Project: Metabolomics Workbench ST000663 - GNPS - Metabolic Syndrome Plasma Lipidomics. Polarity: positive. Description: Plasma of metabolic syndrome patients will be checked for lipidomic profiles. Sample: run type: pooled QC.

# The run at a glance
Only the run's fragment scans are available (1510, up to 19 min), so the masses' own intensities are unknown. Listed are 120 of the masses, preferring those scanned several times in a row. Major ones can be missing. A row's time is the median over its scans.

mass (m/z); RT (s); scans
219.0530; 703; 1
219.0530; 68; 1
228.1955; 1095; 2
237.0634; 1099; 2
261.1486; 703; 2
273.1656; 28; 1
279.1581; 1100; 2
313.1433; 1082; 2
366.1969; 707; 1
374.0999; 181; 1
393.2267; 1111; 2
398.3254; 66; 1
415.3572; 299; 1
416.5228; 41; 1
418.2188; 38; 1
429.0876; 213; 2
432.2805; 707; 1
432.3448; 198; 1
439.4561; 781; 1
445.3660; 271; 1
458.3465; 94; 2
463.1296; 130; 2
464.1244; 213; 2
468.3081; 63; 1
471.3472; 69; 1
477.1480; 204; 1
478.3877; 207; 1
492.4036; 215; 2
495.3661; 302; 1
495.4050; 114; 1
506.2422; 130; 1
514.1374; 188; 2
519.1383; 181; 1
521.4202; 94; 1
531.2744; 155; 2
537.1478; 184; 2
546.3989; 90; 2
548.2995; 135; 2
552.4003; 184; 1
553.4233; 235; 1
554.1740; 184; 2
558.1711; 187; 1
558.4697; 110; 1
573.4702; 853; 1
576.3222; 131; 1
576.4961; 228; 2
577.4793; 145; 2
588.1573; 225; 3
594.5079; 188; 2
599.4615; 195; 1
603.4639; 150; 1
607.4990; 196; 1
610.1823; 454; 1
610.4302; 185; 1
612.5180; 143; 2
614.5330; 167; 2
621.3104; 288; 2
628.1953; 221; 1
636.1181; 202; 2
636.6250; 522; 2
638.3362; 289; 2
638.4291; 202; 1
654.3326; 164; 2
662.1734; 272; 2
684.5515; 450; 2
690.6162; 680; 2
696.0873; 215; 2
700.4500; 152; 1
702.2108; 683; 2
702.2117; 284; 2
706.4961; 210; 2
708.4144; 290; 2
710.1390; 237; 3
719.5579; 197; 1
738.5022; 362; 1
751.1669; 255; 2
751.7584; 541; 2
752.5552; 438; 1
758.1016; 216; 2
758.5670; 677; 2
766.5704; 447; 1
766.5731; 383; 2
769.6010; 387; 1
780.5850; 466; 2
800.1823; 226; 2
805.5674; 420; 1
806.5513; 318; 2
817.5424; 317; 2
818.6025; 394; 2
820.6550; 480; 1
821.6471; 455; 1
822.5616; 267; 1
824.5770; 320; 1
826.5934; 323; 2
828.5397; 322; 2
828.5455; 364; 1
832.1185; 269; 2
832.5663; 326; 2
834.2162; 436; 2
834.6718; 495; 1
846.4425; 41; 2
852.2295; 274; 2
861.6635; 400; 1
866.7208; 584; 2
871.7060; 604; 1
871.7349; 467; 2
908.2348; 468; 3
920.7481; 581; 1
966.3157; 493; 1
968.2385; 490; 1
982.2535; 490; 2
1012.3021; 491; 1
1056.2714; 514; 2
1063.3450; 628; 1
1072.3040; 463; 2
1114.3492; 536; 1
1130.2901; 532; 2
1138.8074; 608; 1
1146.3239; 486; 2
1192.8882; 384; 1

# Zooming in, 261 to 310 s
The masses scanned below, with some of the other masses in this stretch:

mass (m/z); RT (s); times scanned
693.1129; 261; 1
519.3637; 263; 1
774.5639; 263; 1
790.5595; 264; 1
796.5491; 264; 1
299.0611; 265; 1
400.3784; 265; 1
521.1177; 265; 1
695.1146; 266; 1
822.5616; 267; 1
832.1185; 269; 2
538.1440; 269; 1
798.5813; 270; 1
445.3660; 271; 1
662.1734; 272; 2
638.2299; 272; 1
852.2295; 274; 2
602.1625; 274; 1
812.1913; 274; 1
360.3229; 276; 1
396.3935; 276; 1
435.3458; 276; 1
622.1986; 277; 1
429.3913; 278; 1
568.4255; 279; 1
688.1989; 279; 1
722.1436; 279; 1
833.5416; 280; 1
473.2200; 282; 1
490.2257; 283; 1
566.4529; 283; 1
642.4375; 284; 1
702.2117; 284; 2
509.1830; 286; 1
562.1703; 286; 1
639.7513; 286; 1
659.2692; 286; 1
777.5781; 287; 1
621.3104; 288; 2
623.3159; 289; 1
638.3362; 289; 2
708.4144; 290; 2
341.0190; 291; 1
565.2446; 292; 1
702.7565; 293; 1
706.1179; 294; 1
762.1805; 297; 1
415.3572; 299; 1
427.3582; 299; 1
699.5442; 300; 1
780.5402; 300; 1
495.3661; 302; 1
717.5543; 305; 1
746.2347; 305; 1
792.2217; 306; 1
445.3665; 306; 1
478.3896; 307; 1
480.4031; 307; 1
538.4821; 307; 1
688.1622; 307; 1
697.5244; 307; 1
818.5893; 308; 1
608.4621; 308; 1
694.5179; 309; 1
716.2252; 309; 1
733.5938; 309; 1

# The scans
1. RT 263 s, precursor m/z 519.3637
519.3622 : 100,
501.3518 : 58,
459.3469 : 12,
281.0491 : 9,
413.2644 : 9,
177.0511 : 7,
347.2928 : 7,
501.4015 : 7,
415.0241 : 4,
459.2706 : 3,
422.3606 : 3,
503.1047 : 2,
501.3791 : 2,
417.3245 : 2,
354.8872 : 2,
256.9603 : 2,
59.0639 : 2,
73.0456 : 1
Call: Ion formula probably C29H52NaO6+. This scan alone may not settle the call.
Ranked candidates for C29H52O6 [M+Na]+:
CCCCCCCCCCCCCCCCC(O)CC1CC(O)CC2(CC3OC(=O)CCC3O2)O1 (in silico): 11%
something else: 89%
Peak formulas, by exact mass:
519.3622 C29H52NaO6+ precursor
501.3518 C29H50NaO5+ loss of H2O
177.0511 C8H10NaO3+

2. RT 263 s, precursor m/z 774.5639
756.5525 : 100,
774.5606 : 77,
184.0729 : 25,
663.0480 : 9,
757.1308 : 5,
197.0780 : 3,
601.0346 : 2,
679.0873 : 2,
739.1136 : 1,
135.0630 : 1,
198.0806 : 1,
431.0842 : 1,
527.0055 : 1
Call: Probably PC 34:2;O, C42H80NO9P, as [M+H]+.
Peak formulas, by exact mass:
774.5606 C42H81NO9P+ precursor
756.5525 C42H79NO8P+ loss of H2O
184.0729 C5H15NO4P+

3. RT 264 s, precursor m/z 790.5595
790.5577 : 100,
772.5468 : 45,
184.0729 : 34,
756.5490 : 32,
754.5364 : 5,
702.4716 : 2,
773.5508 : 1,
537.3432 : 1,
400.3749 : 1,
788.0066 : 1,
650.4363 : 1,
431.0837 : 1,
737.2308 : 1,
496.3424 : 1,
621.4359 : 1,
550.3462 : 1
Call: Ion formula probably C42H81NO10P+.
Peak formulas, by exact mass:
790.5577 C42H81NO10P+ precursor
772.5468 C42H79NO9P+ loss of H2O
754.5364 C42H77NO8P+ loss of 2 H2O
702.4716 C37H69NO9P+ loss of C5H12O
184.0729 C5H15NO4P+

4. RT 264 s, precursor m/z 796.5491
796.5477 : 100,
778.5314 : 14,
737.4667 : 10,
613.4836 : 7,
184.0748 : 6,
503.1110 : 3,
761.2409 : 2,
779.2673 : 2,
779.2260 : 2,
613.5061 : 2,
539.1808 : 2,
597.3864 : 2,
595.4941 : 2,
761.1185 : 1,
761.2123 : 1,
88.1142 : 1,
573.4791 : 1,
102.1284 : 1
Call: Elutes with scan 2, and the two masses fit one molecule, C42H80NO9P, as [M+H]+ there and [M+Na]+ here. Tentatively the lipid PC 34:2;O (C42H80NO9P, [M+Na]+). This ion alone may not settle the call.
Peak formulas, by exact mass:
796.5477 C42H80NNaO9P+ precursor
778.5314 C42H78NNaO8P+ loss of H2O
597.3864 C31H59NaO7P+
184.0748 C12H10NO+
102.1284 C6H16N+

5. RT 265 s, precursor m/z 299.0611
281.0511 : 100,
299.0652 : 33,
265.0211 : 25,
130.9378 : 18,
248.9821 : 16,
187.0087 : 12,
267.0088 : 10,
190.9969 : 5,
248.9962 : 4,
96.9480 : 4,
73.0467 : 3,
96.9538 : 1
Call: Likely siloxane background ion.

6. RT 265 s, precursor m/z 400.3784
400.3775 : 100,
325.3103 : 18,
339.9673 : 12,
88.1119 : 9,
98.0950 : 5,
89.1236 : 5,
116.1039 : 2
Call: Ion C24H50NO3+, likely [M+H]+ of C24H49NO3; structure open. Likely class: Fatty Acyls. This scan alone may not settle the call.
Peak formulas, by exact mass:
400.3775 C24H50NO3+ precursor
325.3103 C21H41O2+ loss of C3H9NO
88.1119 C5H14N+

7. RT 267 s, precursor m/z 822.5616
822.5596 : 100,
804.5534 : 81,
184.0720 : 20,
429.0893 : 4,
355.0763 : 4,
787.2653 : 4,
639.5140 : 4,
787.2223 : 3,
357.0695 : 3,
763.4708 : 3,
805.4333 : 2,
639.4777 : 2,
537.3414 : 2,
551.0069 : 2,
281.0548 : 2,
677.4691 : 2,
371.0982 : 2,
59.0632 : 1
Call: Probably PC 38:6;O, C46H80NO9P, as [M+H]+.
Peak formulas, by exact mass:
822.5596 C46H81NO9P+ precursor
804.5534 C46H79NO8P+ loss of H2O
184.0720 C5H15NO4P+

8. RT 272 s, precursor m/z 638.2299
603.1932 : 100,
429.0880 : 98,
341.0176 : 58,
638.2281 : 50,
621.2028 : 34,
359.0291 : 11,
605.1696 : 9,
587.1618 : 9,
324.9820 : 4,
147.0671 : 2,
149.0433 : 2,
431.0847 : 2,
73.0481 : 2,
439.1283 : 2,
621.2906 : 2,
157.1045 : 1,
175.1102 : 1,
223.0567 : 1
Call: Likely siloxane background ion.

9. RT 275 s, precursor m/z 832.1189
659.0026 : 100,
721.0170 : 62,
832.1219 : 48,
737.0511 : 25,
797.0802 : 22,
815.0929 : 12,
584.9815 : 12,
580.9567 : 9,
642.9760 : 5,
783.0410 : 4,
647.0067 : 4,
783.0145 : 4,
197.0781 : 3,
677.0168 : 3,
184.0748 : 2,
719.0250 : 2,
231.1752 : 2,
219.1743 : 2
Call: Precursor loses NH3 to 815.0929, H2O + NH3 to 797.0802. No confident formula. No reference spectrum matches.

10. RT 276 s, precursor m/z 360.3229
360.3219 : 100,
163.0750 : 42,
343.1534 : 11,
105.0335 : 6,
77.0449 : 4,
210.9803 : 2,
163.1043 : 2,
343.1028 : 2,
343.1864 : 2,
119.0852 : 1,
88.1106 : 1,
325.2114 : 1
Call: Composition C22H43NNaO+; not identified further. This ion alone may not settle the call.

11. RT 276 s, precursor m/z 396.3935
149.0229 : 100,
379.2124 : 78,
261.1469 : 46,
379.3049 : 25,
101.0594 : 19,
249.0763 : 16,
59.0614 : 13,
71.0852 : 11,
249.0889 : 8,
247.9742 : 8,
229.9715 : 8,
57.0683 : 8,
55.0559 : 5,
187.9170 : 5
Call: Fragments with one fitting formula: 71.0852 C5H11+, 59.0614 C2H7N2+. No confident formula. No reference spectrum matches.

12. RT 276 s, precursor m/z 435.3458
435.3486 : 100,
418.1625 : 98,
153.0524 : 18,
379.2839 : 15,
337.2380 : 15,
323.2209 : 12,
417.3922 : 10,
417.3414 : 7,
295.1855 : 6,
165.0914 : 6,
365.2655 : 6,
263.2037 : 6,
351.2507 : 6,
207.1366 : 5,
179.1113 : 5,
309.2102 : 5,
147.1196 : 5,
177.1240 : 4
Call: Ion formula probably C27H47O4+. This scan alone may not settle the call.

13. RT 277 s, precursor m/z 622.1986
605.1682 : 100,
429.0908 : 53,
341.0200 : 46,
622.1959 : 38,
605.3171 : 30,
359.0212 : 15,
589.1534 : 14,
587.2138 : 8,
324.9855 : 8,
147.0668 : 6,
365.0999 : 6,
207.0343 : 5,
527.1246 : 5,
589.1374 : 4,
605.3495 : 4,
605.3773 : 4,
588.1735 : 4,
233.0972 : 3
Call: Tentative formulas, best first: C31H32N3O11+, score 0.15. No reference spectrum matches.

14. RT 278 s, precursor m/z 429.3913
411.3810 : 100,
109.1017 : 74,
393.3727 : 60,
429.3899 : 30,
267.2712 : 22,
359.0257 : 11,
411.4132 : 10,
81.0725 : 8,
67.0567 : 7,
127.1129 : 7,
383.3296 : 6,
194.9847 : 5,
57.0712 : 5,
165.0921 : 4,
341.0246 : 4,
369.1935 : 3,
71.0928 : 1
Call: Ion C26H53O4+, likely [M+H]+ of C26H52O4; structure open. Likely class: Fatty Acyls.
Peak formulas, by exact mass:
429.3899 C26H53O4+ precursor
411.3810 C26H51O3+ loss of H2O
393.3727 C26H49O2+ loss of 2 H2O
127.1129 C8H15O+
109.1017 C8H13+

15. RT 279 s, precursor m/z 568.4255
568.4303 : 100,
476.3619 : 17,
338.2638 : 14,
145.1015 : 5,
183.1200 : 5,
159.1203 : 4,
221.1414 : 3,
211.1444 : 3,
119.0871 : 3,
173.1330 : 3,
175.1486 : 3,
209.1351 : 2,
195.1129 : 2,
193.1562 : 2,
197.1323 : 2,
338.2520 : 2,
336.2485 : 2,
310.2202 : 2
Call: Fragments with one fitting formula: 173.1330 C13H17+, 145.1015 C11H13+. No confident formula. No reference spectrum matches.

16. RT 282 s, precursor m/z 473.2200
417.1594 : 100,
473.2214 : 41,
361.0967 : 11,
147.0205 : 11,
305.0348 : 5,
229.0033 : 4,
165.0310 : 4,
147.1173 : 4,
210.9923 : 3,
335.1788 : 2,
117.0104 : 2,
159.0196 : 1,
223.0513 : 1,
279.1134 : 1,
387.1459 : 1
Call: Precursor loses C4H8 to 417.1594. Tentative formulas, best first: C23H39O6P2+, score 0.28. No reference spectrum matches.

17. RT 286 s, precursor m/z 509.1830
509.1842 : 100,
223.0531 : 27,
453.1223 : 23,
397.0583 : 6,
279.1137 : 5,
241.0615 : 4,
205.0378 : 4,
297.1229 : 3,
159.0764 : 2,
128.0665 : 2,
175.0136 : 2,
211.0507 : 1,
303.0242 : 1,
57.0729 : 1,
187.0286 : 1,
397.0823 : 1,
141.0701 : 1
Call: Likely metal adduct ion.

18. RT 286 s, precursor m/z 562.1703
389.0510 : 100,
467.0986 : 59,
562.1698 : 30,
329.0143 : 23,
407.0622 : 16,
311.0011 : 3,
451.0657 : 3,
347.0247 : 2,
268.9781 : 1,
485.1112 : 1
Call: Tentative formulas, best first: C30H28NO10+, score 0.19. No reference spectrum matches.

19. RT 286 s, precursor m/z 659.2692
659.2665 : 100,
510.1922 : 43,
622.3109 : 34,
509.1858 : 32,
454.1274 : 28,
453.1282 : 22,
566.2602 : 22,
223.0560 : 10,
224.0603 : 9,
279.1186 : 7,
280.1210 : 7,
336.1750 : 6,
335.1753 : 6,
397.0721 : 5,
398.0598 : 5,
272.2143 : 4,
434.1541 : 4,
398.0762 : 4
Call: Ion formula probably C33H50KO7P2+.

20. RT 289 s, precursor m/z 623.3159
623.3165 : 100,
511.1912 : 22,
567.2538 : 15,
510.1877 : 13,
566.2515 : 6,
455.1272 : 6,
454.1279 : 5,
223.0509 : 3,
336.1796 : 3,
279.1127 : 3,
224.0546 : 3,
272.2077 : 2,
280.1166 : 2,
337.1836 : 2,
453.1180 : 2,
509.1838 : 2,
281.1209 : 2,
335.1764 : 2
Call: Ion formula probably C33H51O7P2+. The selected precursor is its M+2 isotope peak.

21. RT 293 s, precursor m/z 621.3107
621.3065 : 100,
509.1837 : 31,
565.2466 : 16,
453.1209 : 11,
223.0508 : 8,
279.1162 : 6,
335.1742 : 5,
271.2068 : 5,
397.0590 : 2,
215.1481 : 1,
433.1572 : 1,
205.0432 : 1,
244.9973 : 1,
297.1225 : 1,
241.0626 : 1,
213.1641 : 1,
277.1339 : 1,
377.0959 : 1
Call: Ion C33H51O7P2+, likely [M+H]+ of C33H50O7P2; structure open. Likely class: Benzene and substituted derivatives.
Peak formulas, by exact mass:
621.3065 C33H51O7P2+ precursor
565.2466 C29H43O7P2+ loss of C4H8
509.1837 C25H35O7P2+
453.1209 C21H27O7P2+
397.0590 C17H19O7P2+
335.1742 C12H33O6P2+
271.2068 C19H27O+

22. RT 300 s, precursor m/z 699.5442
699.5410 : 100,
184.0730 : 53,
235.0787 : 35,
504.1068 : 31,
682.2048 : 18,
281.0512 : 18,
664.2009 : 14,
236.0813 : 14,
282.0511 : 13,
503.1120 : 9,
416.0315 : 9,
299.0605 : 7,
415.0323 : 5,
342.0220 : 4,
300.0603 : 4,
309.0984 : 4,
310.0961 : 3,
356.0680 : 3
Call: Level 3: SM 34:3;O2 | C39H75N2O6P | [M+H]+.
Peak formulas, by exact mass:
699.5410 C39H76N2O6P+ precursor
184.0730 C5H15NO4P+

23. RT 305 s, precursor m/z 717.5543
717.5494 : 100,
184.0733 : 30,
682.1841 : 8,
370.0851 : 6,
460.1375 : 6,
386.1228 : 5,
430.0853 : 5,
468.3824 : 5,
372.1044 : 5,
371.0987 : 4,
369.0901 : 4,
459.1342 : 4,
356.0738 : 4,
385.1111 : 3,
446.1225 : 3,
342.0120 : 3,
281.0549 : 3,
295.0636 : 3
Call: Ion formula probably C39H78N2O7P+. This scan alone may not settle the call.

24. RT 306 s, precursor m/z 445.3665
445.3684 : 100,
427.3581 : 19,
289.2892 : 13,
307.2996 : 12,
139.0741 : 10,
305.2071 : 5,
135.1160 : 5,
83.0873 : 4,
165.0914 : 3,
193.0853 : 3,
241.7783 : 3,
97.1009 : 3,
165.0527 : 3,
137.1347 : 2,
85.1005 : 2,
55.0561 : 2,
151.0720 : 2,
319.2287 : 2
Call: Composition C29H49O3+; not identified further.
Peak formulas, by exact mass:
445.3684 C29H49O3+ precursor
427.3581 C29H47O2+ loss of H2O
319.2287 C20H31O3+
307.2996 C21H39O+
289.2892 C21H37+
193.0853 C11H13O3+
165.0914 C10H13O2+
135.1160 C10H15+
97.1009 C7H13+
85.1005 C6H13+

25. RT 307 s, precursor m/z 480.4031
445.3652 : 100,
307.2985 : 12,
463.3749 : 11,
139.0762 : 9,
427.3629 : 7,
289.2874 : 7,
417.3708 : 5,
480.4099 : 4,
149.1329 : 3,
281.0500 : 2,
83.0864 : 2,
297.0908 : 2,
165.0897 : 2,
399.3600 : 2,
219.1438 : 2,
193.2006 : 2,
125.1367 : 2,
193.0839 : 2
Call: Ion formula probably C29H54NO4+.
Peak formulas, by exact mass:
480.4099 C29H54NO4+ precursor
463.3749 C29H51O4+ loss of NH3
445.3652 C29H49O3+ loss of H2O + NH3
417.3708 C28H49O2+ loss of CH5NO2
307.2985 C21H39O+
289.2874 C21H37+
139.0762 C8H11O2+

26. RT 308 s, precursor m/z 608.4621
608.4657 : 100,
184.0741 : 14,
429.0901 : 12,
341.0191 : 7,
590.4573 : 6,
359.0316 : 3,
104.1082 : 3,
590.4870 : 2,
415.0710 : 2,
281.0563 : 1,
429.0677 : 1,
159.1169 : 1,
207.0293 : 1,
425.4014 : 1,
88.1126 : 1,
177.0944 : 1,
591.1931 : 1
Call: Lipid: LPC 24:0 (C32H66NO7P, [M+H]+). The spectrum gives chain length, not branching or attachment site.
Peak formulas, by exact mass:
608.4657 C32H67NO7P+ precursor
590.4573 C32H65NO6P+ loss of H2O
184.0741 C5H15NO4P+
159.1169 C12H15+
88.1126 C5H14N+

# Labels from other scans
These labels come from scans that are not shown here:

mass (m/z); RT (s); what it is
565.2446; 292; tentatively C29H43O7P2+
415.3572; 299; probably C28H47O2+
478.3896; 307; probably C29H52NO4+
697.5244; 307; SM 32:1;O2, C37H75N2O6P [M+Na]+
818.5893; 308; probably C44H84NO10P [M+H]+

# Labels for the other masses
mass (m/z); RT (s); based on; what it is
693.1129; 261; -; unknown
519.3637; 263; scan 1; tentatively C29H52NaO6+
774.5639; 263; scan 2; likely PC 34:2;O, C42H80NO9P [M+H]+
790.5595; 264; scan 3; tentatively C42H81NO10P+
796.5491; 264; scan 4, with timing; probably [M+Na]+ of the molecule that gives 774.5639 (likely PC 34:2;O)
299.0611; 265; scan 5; probably a siloxane background ion
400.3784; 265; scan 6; probably C24H49NO3 [M+H]+
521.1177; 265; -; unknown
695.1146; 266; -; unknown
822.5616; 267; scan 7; likely PC 38:6;O, C46H80NO9P [M+H]+
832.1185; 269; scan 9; unknown
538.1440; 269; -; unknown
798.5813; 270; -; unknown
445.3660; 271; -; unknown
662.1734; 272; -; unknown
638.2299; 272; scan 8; probably a siloxane background ion
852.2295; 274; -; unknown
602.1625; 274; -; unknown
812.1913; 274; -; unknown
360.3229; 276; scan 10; probably C22H43NNaO+
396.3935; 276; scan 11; unknown
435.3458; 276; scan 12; tentatively C27H47O4+
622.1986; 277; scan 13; unknown
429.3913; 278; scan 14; probably C26H52O4 [M+H]+
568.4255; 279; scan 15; unknown
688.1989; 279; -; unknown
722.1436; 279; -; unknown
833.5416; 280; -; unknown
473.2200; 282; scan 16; unknown
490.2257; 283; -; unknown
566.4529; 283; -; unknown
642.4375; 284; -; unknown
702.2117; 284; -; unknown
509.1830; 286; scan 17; probably a metal adduct ion
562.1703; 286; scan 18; unknown
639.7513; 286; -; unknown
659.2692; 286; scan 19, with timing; probably [M+K]+ of the molecule that gives 621.3104 (C33H50O7P2)
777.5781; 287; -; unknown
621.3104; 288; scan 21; probably C33H50O7P2 [M+H]+
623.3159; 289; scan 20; perhaps an isotope peak of C33H51O7P2+
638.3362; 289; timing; probably [M+NH4]+ of the molecule that gives 621.3104 (C33H50O7P2)
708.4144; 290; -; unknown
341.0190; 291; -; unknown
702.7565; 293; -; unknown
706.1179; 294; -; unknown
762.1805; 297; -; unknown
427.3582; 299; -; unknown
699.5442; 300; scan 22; SM 34:3;O2, C39H75N2O6P [M+H]+
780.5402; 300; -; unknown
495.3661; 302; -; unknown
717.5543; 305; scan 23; tentatively C39H78N2O7P+
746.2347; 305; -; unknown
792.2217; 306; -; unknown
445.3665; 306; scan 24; C29H49O3+
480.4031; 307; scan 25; tentatively C29H54NO4+
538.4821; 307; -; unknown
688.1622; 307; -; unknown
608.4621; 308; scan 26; LPC 24:0, C32H66NO7P [M+H]+
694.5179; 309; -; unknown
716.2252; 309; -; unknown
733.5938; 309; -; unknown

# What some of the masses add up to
- At 263 s, 2 masses probably come from one molecule, likely PC 34:2;O (C42H80NO9P): 774.5639 [M+H]+ and 796.5491 [M+Na]+.
- At 288 s, 3 masses probably come from one molecule, C33H50O7P2: 621.3104 [M+H]+, 638.3362 [M+NH4]+ and 659.2692 [M+K]+.